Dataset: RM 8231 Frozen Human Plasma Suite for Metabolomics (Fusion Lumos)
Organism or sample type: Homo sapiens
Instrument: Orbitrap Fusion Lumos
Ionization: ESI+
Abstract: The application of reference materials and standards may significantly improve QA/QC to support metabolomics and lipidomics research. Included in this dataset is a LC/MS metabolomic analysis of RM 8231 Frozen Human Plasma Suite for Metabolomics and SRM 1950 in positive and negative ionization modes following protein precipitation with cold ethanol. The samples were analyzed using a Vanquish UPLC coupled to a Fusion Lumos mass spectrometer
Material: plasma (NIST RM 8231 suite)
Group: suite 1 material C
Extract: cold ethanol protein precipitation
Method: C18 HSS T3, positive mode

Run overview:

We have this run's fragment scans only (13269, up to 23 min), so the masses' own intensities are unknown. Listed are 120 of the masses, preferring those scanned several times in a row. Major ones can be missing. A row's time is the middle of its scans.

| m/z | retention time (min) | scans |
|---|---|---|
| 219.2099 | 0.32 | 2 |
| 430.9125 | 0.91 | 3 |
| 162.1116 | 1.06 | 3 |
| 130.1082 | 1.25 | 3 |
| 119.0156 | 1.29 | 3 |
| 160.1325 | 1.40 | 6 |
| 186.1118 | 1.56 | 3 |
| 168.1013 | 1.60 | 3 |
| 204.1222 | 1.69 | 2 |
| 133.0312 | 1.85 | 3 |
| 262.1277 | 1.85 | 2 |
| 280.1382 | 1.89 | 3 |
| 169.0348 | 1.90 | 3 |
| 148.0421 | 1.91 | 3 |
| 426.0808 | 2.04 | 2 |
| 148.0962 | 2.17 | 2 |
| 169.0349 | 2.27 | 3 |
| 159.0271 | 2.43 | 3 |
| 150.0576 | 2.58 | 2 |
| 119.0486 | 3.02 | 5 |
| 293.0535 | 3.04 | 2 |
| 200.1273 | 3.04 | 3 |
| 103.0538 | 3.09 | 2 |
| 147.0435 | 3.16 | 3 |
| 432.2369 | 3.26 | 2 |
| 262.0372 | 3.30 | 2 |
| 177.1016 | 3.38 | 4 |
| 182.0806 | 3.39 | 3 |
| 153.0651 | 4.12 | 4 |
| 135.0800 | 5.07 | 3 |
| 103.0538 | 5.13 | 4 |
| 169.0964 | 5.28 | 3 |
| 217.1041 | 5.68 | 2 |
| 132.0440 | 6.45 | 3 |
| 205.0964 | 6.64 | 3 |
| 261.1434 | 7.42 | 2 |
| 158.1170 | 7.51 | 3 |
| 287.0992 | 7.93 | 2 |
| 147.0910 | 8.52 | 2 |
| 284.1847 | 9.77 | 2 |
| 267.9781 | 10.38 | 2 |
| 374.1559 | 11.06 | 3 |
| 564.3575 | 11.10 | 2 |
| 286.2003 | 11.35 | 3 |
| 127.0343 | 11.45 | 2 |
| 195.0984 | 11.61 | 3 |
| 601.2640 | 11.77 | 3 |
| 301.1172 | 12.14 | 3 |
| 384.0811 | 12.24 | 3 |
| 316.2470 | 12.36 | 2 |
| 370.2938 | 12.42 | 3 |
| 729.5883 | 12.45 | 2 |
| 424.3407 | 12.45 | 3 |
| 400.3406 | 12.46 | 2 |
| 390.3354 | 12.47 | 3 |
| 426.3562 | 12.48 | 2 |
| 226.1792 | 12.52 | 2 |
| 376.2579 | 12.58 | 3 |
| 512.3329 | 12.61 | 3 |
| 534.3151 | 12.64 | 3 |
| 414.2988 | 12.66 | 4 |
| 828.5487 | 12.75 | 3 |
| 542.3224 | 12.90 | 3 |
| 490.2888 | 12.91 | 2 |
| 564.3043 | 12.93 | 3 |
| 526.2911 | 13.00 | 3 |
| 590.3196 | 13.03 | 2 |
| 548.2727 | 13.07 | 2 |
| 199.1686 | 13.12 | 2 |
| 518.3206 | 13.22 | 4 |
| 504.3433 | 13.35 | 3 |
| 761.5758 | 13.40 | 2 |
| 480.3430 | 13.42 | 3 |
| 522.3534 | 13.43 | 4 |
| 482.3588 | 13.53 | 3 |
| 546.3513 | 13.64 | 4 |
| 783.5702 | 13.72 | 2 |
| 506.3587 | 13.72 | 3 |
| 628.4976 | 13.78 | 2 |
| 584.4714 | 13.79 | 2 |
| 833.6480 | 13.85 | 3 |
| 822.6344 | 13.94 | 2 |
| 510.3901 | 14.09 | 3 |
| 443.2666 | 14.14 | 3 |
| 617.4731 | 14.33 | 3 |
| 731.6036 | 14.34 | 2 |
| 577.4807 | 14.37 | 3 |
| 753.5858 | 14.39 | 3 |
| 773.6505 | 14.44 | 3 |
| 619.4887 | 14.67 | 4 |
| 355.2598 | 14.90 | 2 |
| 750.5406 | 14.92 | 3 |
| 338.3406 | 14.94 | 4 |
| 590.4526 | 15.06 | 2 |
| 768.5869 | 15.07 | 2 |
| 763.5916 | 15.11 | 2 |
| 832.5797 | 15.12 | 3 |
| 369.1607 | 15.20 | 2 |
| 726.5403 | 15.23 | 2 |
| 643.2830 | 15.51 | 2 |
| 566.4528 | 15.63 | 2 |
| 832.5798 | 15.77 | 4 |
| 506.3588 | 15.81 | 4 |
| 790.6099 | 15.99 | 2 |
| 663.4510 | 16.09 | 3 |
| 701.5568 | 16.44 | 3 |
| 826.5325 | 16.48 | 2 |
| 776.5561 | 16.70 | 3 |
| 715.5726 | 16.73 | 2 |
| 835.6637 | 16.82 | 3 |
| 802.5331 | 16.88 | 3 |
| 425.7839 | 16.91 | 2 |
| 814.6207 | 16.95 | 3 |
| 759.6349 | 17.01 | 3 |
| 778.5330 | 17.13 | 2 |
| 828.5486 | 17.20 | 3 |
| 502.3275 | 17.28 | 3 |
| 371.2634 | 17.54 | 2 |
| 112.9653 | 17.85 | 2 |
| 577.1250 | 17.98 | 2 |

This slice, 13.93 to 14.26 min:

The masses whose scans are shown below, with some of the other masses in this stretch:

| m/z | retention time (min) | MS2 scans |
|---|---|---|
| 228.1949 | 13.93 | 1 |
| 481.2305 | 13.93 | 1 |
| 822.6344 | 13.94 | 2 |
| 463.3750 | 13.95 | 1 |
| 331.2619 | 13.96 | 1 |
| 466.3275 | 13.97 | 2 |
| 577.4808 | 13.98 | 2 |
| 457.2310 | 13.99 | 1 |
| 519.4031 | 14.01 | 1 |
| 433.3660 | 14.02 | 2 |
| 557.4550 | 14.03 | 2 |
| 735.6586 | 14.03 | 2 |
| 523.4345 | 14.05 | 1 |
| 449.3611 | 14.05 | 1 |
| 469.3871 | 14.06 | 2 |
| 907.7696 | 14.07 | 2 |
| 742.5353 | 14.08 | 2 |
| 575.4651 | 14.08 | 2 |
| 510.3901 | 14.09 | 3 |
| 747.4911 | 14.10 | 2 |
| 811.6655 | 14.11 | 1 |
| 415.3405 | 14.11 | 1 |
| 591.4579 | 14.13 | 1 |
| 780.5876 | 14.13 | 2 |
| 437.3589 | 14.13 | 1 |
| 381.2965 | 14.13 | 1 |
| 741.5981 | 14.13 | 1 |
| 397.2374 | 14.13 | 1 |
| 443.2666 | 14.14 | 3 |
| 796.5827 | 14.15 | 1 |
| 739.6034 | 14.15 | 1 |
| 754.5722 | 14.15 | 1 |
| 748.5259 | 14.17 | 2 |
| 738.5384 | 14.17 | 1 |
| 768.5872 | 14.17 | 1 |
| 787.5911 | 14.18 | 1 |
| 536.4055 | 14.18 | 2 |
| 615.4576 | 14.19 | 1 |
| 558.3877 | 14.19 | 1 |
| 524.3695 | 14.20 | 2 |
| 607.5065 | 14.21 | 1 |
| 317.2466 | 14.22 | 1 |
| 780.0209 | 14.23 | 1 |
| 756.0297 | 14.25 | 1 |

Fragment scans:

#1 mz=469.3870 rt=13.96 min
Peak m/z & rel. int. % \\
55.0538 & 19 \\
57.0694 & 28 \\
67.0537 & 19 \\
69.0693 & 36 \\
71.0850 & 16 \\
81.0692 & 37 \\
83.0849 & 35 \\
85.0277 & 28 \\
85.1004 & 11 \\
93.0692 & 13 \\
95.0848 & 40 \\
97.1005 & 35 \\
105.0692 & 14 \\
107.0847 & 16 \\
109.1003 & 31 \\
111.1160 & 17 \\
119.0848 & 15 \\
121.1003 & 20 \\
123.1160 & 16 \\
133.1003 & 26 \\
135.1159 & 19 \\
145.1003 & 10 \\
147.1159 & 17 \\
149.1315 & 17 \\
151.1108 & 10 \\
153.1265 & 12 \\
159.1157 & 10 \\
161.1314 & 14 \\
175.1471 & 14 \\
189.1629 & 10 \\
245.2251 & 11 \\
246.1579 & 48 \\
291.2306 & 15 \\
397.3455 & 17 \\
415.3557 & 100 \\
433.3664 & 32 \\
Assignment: Fragments with one fitting formula: 161.1314 C12H17+, 159.1157 C12H15+, 153.1265 C10H17O+, 151.1108 C10H15O+, 149.1315 C11H17+, 147.1159 C11H15+, 145.1003 C11H13+, 135.1159 C10H15+, 133.1003 C10H13+, 123.1160 C9H15+, 121.1003 C9H13+, 119.0848 C9H11+, 111.1160 C8H15+, 109.1003 C8H13+, 107.0847 C8H11+, 105.0692 C8H9+, 97.1005 C7H13+, 95.0848 C7H11+, 93.0692 C7H9+, 85.1004 C6H13+, 85.0277 C4H5O2+, 83.0849 C6H11+, 81.0692 C6H9+, 71.0850 C5H11+, 69.0693 C5H9+, 67.0537 C5H7+, 57.0694 C4H9+, 55.0538 C4H7+.

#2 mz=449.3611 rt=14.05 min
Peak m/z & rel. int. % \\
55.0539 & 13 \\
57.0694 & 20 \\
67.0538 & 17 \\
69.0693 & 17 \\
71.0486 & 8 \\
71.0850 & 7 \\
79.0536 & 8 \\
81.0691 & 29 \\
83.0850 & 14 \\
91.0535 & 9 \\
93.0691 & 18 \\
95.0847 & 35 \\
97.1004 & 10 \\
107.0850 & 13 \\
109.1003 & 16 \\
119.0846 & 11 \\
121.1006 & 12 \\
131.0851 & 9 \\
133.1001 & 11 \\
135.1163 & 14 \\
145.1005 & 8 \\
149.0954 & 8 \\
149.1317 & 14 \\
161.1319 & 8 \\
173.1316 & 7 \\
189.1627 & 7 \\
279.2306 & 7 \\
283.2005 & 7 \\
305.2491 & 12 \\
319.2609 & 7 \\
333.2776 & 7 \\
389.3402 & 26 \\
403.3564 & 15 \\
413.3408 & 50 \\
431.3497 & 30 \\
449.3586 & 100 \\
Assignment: Ion formula C28H49O4+; adduct and structure open. Confidence 1.00.
Peak formulas, by exact mass:
m/z 55.0539 C4H7+
m/z 57.0694 C4H9+
m/z 67.0538 C5H7+
m/z 69.0693 C5H9+
m/z 71.0486 C4H7O+
m/z 71.0850 C5H11+
m/z 79.0536 C6H7+
m/z 81.0691 C6H9+
m/z 83.0850 C6H11+
m/z 91.0535 C7H7+
m/z 93.0691 C7H9+
m/z 95.0847 C7H11+
m/z 97.1004 C7H13+
m/z 107.0850 C8H11+
m/z 109.1003 C8H13+
m/z 119.0846 C9H11+
m/z 121.1006 C9H13+
m/z 131.0851 C10H11+
m/z 133.1001 C10H13+
m/z 135.1163 C10H15+
m/z 145.1005 C11H13+
m/z 149.0954 C10H13O+
m/z 149.1317 C11H17+
m/z 161.1319 C12H17+
m/z 173.1316 C13H17+
m/z 189.1627 C14H21+
m/z 279.2306 C18H31O2+
m/z 319.2609 C21H35O2+
m/z 431.3497 C28H47O3+ loss of H2O
m/z 449.3586 precursor

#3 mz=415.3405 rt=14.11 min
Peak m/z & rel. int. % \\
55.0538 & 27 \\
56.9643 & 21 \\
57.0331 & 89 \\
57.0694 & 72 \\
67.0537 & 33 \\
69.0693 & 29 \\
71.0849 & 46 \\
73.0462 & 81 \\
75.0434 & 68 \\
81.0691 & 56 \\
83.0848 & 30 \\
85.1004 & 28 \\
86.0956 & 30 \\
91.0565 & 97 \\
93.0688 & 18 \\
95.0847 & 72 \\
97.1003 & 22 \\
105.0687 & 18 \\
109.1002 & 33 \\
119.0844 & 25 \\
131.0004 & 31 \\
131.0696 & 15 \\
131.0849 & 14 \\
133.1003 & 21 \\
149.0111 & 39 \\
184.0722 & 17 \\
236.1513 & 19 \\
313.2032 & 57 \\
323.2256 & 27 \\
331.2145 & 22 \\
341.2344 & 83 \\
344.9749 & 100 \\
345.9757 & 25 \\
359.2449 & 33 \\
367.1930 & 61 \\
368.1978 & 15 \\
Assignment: Fragments with one fitting formula: 133.1003 C10H13+, 131.0849 C10H11+, 131.0696 C6H11O3+, 119.0844 C9H11+, 109.1002 C8H13+, 105.0687 C8H9+, 97.1003 C7H13+, 95.0847 C7H11+, 93.0688 C7H9+, 86.0956 C5H12N+, 85.1004 C6H13+, 83.0848 C6H11+, 81.0691 C6H9+, 75.0434 C3H7O2+, 71.0849 C5H11+, 69.0693 C5H9+, 67.0537 C5H7+, 57.0694 C4H9+, 57.0331 C3H5O+, 55.0538 C4H7+.

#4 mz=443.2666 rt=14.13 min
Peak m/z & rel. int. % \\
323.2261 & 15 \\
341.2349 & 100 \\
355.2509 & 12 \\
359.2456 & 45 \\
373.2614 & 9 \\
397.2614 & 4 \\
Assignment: Ranked ion formulas (unconfirmed): C20H45O6P2+ 0.26.

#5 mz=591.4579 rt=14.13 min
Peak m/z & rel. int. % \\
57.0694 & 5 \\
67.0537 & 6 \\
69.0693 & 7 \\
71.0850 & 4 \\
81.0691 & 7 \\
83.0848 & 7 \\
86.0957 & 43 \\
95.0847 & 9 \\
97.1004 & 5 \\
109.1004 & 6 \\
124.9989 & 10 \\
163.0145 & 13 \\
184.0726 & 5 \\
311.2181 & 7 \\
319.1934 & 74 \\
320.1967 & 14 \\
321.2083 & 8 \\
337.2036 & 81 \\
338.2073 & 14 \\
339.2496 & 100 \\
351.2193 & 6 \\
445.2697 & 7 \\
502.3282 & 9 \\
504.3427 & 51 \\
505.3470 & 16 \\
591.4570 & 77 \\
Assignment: Fragments with one fitting formula: 109.1004 C8H13+, 95.0847 C7H11+, 86.0957 C5H12N+, 83.0848 C6H11+, 81.0691 C6H9+, 69.0693 C5H9+, 67.0537 C5H7+, 57.0694 C4H9+.

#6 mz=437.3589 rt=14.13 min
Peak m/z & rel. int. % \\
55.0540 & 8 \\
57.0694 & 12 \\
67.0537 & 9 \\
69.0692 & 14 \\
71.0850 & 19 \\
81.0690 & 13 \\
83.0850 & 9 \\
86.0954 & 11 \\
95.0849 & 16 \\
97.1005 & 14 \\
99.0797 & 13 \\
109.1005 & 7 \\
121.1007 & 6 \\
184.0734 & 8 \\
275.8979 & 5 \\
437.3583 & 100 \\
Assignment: Fragments with one fitting formula: 121.1007 C9H13+, 109.1005 C8H13+, 99.0797 C6H11O+, 97.1005 C7H13+, 95.0849 C7H11+, 86.0954 C5H12N+, 83.0850 C6H11+, 81.0690 C6H9+, 71.0850 C5H11+, 69.0692 C5H9+, 67.0537 C5H7+, 57.0694 C4H9+, 55.0540 C4H7+.

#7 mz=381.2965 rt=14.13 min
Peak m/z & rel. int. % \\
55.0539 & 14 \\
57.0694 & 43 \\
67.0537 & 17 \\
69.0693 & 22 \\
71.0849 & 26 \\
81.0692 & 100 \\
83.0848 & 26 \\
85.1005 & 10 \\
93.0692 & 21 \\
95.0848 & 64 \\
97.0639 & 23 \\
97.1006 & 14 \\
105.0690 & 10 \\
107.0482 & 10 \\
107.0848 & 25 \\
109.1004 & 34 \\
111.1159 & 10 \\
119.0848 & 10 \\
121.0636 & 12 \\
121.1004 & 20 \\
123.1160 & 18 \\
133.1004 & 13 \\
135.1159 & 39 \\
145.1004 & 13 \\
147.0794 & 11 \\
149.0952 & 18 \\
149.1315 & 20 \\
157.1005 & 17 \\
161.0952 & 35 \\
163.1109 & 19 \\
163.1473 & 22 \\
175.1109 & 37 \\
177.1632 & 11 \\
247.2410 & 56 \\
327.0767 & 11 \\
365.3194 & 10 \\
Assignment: Likely the lipid MG 18:0 (C21H42O4, [M+Na]+). Another ion of the same compound would help confirm this. Confidence 0.78.
Peak formulas, by exact mass:
m/z 55.0539 C4H7+
m/z 57.0694 C4H9+
m/z 67.0537 C5H7+
m/z 69.0693 C5H9+
m/z 71.0849 C5H11+
m/z 81.0692 C6H9+
m/z 83.0848 C6H11+
m/z 85.1005 C6H13+
m/z 93.0692 C7H9+
m/z 95.0848 C7H11+
m/z 97.0639 C6H9O+
m/z 97.1006 C7H13+
m/z 105.0690 C8H9+
m/z 107.0482 C7H7O+
m/z 107.0848 C8H11+
m/z 109.1004 C8H13+
m/z 111.1159 C8H15+
m/z 119.0848 C9H11+
m/z 121.0636 C8H9O+
m/z 121.1004 C9H13+
m/z 123.1160 C9H15+
m/z 133.1004 C10H13+
m/z 135.1159 C10H15+
m/z 145.1004 C11H13+
m/z 149.0952 C10H13O+
m/z 149.1315 C11H17+
m/z 163.1109 C11H15O+
m/z 163.1473 C12H19+
m/z 177.1632 C13H21+
m/z 247.2410 C18H31+

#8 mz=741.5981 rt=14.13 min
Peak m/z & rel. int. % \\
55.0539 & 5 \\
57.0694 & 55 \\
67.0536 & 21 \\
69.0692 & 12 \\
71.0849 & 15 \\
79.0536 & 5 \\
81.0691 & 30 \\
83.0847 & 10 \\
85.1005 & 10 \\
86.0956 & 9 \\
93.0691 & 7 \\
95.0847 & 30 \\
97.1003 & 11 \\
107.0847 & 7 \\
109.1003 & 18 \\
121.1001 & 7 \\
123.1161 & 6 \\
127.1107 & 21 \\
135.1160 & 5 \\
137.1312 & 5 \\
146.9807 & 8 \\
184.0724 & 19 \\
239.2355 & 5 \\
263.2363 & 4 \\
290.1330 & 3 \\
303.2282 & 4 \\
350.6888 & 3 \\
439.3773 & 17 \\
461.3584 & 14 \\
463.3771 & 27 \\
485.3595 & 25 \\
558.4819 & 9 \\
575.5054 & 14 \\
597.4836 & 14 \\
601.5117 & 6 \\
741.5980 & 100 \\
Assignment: Fragments with one fitting formula: 137.1312 C10H17+, 135.1160 C10H15+, 127.1107 C8H15O+, 123.1161 C9H15+, 121.1001 C9H13+, 109.1003 C8H13+, 107.0847 C8H11+, 97.1003 C7H13+, 95.0847 C7H11+, 93.0691 C7H9+, 86.0956 C5H12N+, 85.1005 C6H13+, 83.0847 C6H11+, 81.0691 C6H9+, 79.0536 C6H7+, 71.0849 C5H11+, 69.0692 C5H9+, 67.0536 C5H7+, 57.0694 C4H9+, 55.0539 C4H7+.

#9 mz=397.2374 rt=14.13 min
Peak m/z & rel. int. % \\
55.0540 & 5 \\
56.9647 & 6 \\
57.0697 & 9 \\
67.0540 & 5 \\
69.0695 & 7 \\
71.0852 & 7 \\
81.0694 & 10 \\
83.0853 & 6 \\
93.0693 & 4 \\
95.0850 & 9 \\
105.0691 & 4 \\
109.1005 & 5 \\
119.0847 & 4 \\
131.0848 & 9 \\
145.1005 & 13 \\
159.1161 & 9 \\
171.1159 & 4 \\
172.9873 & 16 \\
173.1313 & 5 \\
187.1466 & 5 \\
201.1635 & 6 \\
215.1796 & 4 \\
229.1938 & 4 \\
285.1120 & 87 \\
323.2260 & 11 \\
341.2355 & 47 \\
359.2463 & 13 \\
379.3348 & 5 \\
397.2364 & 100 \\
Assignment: Ion C20H38NaO4S+, likely [M+Na]+ of C20H38O4S; structure open. Confidence 0.75.
Peak formulas, by exact mass:
m/z 55.0540 C4H7+
m/z 57.0697 C4H9+
m/z 67.0540 C5H7+
m/z 69.0695 C5H9+
m/z 71.0852 C5H11+
m/z 81.0694 C6H9+
m/z 83.0853 C6H11+
m/z 93.0693 C7H9+
m/z 95.0850 C7H11+
m/z 105.0691 C8H9+
m/z 109.1005 C8H13+
m/z 119.0847 C9H11+
m/z 131.0848 C10H11+
m/z 145.1005 C11H13+
m/z 159.1161 C12H15+
m/z 171.1159 C13H15+
m/z 172.9873 C4H6NaO4S+
m/z 173.1313 C13H17+
m/z 187.1466 C14H19+
m/z 229.1938 C17H25+
m/z 285.1120 C12H22NaO4S+
m/z 397.2364 precursor

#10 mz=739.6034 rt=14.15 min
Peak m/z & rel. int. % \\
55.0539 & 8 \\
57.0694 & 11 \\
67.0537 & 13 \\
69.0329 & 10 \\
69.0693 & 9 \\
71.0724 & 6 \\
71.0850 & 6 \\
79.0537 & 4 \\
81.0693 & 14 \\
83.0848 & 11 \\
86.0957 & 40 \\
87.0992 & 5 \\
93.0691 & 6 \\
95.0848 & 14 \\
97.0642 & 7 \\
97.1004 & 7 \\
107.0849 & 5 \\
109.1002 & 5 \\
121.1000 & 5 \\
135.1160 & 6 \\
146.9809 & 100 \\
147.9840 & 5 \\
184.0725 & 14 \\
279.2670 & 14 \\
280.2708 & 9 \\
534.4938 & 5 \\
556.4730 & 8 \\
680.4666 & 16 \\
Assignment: Fragments with one fitting formula: 135.1160 C10H15+, 121.1000 C9H13+, 109.1002 C8H13+, 97.1004 C7H13+, 97.0642 C6H9O+, 95.0848 C7H11+, 93.0691 C7H9+, 86.0957 C5H12N+, 83.0848 C6H11+, 81.0693 C6H9+, 71.0850 C5H11+, 69.0693 C5H9+, 69.0329 C4H5O+, 67.0537 C5H7+, 57.0694 C4H9+, 55.0539 C4H7+.

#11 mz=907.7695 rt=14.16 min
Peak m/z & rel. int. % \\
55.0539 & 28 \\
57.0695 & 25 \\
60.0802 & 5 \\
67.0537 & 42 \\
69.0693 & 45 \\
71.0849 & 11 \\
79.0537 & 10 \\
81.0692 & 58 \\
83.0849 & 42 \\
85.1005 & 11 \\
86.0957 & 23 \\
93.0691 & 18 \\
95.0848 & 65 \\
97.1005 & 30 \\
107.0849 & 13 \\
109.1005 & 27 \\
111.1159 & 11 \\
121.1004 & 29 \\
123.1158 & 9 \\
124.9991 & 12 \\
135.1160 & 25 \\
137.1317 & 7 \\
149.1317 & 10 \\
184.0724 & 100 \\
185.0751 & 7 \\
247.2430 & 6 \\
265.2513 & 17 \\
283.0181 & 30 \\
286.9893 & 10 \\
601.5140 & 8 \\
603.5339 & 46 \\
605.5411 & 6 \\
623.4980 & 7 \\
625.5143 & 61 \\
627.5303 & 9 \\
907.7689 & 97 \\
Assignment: Fragments with one fitting formula: 149.1317 C11H17+, 137.1317 C10H17+, 135.1160 C10H15+, 123.1158 C9H15+, 121.1004 C9H13+, 111.1159 C8H15+, 109.1005 C8H13+, 107.0849 C8H11+, 97.1005 C7H13+, 95.0848 C7H11+, 93.0691 C7H9+, 86.0957 C5H12N+, 85.1005 C6H13+, 83.0849 C6H11+, 81.0692 C6H9+, 79.0537 C6H7+, 71.0849 C5H11+, 69.0693 C5H9+, 67.0537 C5H7+, 60.0802 C3H10N+, 57.0695 C4H9+, 55.0539 C4H7+.

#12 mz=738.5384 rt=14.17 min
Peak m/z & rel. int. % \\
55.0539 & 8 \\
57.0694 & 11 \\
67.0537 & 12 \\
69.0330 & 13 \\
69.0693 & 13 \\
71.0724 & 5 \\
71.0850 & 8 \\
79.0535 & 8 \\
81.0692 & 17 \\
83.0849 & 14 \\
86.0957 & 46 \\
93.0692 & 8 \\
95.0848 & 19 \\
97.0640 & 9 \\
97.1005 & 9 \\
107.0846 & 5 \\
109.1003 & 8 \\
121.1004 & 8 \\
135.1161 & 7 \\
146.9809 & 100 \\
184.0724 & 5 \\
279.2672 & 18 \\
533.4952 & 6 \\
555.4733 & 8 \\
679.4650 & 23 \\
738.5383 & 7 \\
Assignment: Ion C40H78NNaO7P+, likely [M+Na]+ of C40H78NO7P; structure open. Confidence 0.90. Class: Glycerophospholipids.
Peak formulas, by exact mass:
m/z 55.0539 C4H7+
m/z 57.0694 C4H9+
m/z 67.0537 C5H7+
m/z 69.0330 C4H5O+
m/z 69.0693 C5H9+
m/z 71.0850 C5H11+
m/z 79.0535 C6H7+
m/z 81.0692 C6H9+
m/z 83.0849 C6H11+
m/z 86.0957 C5H12N+
m/z 93.0692 C7H9+
m/z 95.0848 C7H11+
m/z 97.0640 C6H9O+
m/z 97.1005 C7H13+
m/z 107.0846 C8H11+
m/z 109.1003 C8H13+
m/z 121.1004 C9H13+
m/z 135.1161 C10H15+
m/z 146.9809 C2H5NaO4P+
m/z 279.2672 C19H35O+
m/z 555.4733 C37H63O3+
m/z 738.5383 precursor

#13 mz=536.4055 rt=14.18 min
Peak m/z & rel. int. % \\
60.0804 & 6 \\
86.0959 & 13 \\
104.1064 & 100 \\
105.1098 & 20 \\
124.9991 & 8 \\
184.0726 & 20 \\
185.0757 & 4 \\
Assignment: Likely the lipid LPC O-20:1 (C28H58NO6P, [M+H]+). Confidence 0.85.
Peak formulas, by exact mass:
m/z 60.0804 C3H10N+
m/z 86.0959 C5H12N+
m/z 104.1064 C5H14NO+
m/z 124.9991 C2H6O4P+
m/z 184.0726 C5H15NO4P+

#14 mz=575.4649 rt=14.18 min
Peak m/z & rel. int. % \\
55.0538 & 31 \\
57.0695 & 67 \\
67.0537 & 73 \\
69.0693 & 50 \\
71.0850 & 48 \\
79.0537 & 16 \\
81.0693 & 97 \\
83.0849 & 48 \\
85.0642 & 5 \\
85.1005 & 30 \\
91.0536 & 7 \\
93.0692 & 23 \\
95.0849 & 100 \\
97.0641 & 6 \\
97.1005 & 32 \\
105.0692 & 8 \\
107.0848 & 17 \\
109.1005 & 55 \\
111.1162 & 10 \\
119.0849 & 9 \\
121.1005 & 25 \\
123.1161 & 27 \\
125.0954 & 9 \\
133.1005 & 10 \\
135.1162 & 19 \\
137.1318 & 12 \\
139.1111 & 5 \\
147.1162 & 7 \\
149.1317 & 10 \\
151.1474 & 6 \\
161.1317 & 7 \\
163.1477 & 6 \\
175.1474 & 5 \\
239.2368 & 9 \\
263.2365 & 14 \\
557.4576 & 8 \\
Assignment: Best ion formula, uncertain: C36H63O5+.
Peak formulas, by exact mass:
m/z 55.0538 C4H7+
m/z 57.0695 C4H9+
m/z 67.0537 C5H7+
m/z 69.0693 C5H9+
m/z 71.0850 C5H11+
m/z 79.0537 C6H7+
m/z 81.0693 C6H9+
m/z 83.0849 C6H11+
m/z 85.0642 C5H9O+
m/z 85.1005 C6H13+
m/z 91.0536 C7H7+
m/z 93.0692 C7H9+
m/z 95.0849 C7H11+
m/z 97.0641 C6H9O+
m/z 97.1005 C7H13+
m/z 105.0692 C8H9+
m/z 107.0848 C8H11+
m/z 109.1005 C8H13+
m/z 111.1162 C8H15+
m/z 119.0849 C9H11+
m/z 121.1005 C9H13+
m/z 123.1161 C9H15+
m/z 125.0954 C8H13O+
m/z 133.1005 C10H13+
m/z 135.1162 C10H15+
m/z 137.1318 C10H17+
m/z 139.1111 C9H15O+
m/z 147.1162 C11H15+
m/z 149.1317 C11H17+
m/z 151.1474 C11H19+
m/z 161.1317 C12H17+
m/z 163.1477 C12H19+
m/z 175.1474 C13H19+

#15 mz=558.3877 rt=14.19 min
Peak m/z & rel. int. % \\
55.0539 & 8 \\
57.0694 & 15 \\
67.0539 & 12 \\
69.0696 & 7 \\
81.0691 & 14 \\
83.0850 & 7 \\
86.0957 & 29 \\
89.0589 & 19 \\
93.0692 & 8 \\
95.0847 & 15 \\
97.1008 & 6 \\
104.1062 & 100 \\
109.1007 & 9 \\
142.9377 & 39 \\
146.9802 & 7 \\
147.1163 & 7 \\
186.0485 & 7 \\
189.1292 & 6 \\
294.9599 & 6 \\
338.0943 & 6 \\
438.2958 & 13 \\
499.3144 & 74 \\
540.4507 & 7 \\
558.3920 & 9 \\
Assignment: Comes out with scan 13, and together they fit one molecule, C28H58NO6P, as [M+H]+ there and [M+Na]+ here. That would make the ion C28H58NNaO6P+.
Peak formulas, by exact mass:
m/z 55.0539 C4H7+
m/z 57.0694 C4H9+
m/z 67.0539 C5H7+
m/z 69.0696 C5H9+
m/z 81.0691 C6H9+
m/z 83.0850 C6H11+
m/z 86.0957 C5H12N+
m/z 93.0692 C7H9+
m/z 95.0847 C7H11+
m/z 97.1008 C7H13+
m/z 104.1062 C5H14NO+
m/z 109.1007 C8H13+
m/z 146.9802 C2H5NaO4P+
m/z 147.1163 C11H15+
m/z 438.2958 C21H45NO6P+
m/z 558.3920 precursor

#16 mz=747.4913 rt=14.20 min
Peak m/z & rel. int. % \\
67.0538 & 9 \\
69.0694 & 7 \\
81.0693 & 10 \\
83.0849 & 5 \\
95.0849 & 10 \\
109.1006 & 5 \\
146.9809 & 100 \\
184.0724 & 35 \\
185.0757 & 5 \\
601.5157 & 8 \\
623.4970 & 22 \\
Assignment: Fragments with one fitting formula: 95.0849 C7H11+, 83.0849 C6H11+, 81.0693 C6H9+, 69.0694 C5H9+, 67.0538 C5H7+.

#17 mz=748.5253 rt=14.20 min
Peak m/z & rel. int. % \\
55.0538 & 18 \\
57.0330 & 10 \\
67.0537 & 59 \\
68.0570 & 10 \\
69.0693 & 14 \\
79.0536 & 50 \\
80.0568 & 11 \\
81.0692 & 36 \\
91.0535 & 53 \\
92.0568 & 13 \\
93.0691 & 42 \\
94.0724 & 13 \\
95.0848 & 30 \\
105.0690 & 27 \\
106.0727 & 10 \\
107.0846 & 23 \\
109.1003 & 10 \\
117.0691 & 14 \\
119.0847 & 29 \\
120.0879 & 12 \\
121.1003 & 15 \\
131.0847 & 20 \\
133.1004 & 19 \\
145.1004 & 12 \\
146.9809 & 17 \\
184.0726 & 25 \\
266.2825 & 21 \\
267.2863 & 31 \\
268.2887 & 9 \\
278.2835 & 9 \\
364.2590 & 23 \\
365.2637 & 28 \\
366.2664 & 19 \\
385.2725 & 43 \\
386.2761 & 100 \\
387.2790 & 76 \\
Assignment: Best ion formula, uncertain: C43H75NO7P+. Confidence 0.84. Class: Glycerophospholipids.
Peak formulas, by exact mass:
m/z 55.0538 C4H7+
m/z 57.0330 C3H5O+
m/z 67.0537 C5H7+
m/z 69.0693 C5H9+
m/z 79.0536 C6H7+
m/z 81.0692 C6H9+
m/z 91.0535 C7H7+
m/z 93.0691 C7H9+
m/z 95.0848 C7H11+
m/z 105.0690 C8H9+
m/z 107.0846 C8H11+
m/z 109.1003 C8H13+
m/z 117.0691 C9H9+
m/z 119.0847 C9H11+
m/z 121.1003 C9H13+
m/z 131.0847 C10H11+
m/z 133.1004 C10H13+
m/z 145.1004 C11H13+
m/z 184.0726 C5H15NO4P+
m/z 266.2825 C18H36N+
m/z 364.2590 C18H39NO4P+

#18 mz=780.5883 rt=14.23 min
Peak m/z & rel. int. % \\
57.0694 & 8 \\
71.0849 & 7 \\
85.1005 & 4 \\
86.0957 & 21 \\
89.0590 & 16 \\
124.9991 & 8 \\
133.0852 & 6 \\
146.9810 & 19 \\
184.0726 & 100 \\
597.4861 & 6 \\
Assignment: Ion C45H83NO7P+, likely [M+H]+ of C45H82NO7P; structure open. Confidence 0.90. Class: Glycerophospholipids.
Peak formulas, by exact mass:
m/z 57.0694 C4H9+
m/z 71.0849 C5H11+
m/z 85.1005 C6H13+
m/z 86.0957 C5H12N+
m/z 124.9991 C2H6O4P+
m/z 184.0726 C5H15NO4P+

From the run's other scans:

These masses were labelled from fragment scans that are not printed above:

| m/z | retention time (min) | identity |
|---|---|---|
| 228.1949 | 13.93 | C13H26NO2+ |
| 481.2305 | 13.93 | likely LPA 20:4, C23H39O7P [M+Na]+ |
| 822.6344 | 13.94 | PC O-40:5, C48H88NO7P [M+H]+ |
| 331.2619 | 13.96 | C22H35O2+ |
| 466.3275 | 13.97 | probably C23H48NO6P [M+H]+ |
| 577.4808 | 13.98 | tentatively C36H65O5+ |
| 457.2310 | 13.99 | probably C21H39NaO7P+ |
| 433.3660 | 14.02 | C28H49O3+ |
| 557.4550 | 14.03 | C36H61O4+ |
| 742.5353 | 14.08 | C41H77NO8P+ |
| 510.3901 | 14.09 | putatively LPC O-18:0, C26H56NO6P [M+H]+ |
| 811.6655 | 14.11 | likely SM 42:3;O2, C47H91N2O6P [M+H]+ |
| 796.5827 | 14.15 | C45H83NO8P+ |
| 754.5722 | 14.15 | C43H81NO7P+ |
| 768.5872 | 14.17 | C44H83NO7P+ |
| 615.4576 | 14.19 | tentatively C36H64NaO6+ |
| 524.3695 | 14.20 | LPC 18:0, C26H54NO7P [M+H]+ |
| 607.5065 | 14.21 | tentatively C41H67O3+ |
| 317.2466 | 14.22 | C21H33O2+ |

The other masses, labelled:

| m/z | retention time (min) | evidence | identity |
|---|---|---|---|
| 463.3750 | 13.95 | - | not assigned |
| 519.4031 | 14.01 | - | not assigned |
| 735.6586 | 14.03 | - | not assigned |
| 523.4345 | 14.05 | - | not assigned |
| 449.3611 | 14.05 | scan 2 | C28H49O4+ |
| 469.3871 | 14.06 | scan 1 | not assigned |
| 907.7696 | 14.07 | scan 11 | not assigned |
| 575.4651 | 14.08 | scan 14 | tentatively C36H63O5+ |
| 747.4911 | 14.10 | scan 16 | not assigned |
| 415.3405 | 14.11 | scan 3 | not assigned |
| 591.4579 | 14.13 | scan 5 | not assigned |
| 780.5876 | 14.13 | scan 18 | probably C45H82NO7P [M+H]+ |
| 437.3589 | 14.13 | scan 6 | not assigned |
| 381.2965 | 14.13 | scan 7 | likely MG 18:0, C21H42O4 [M+Na]+ |
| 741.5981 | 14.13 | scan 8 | not assigned |
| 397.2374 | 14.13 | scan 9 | probably C20H38O4S [M+Na]+ |
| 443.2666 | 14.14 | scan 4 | not assigned |
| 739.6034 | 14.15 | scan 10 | not assigned |
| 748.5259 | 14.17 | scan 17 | tentatively C43H75NO7P+ |
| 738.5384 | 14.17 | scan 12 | probably C40H78NO7P [M+Na]+ |
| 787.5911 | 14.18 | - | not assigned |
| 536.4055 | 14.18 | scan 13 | likely LPC O-20:1, C28H58NO6P [M+H]+ |
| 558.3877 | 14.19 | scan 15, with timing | probably [M+Na]+ of the molecule that gives 536.4055 (likely LPC O-20:1) |
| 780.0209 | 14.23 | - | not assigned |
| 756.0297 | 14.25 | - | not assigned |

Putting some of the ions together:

- At 14.18 min, 2 masses probably come from one molecule, likely LPC O-20:1 (C28H58NO6P): 536.4055 [M+H]+ and 558.3877 [M+Na]+.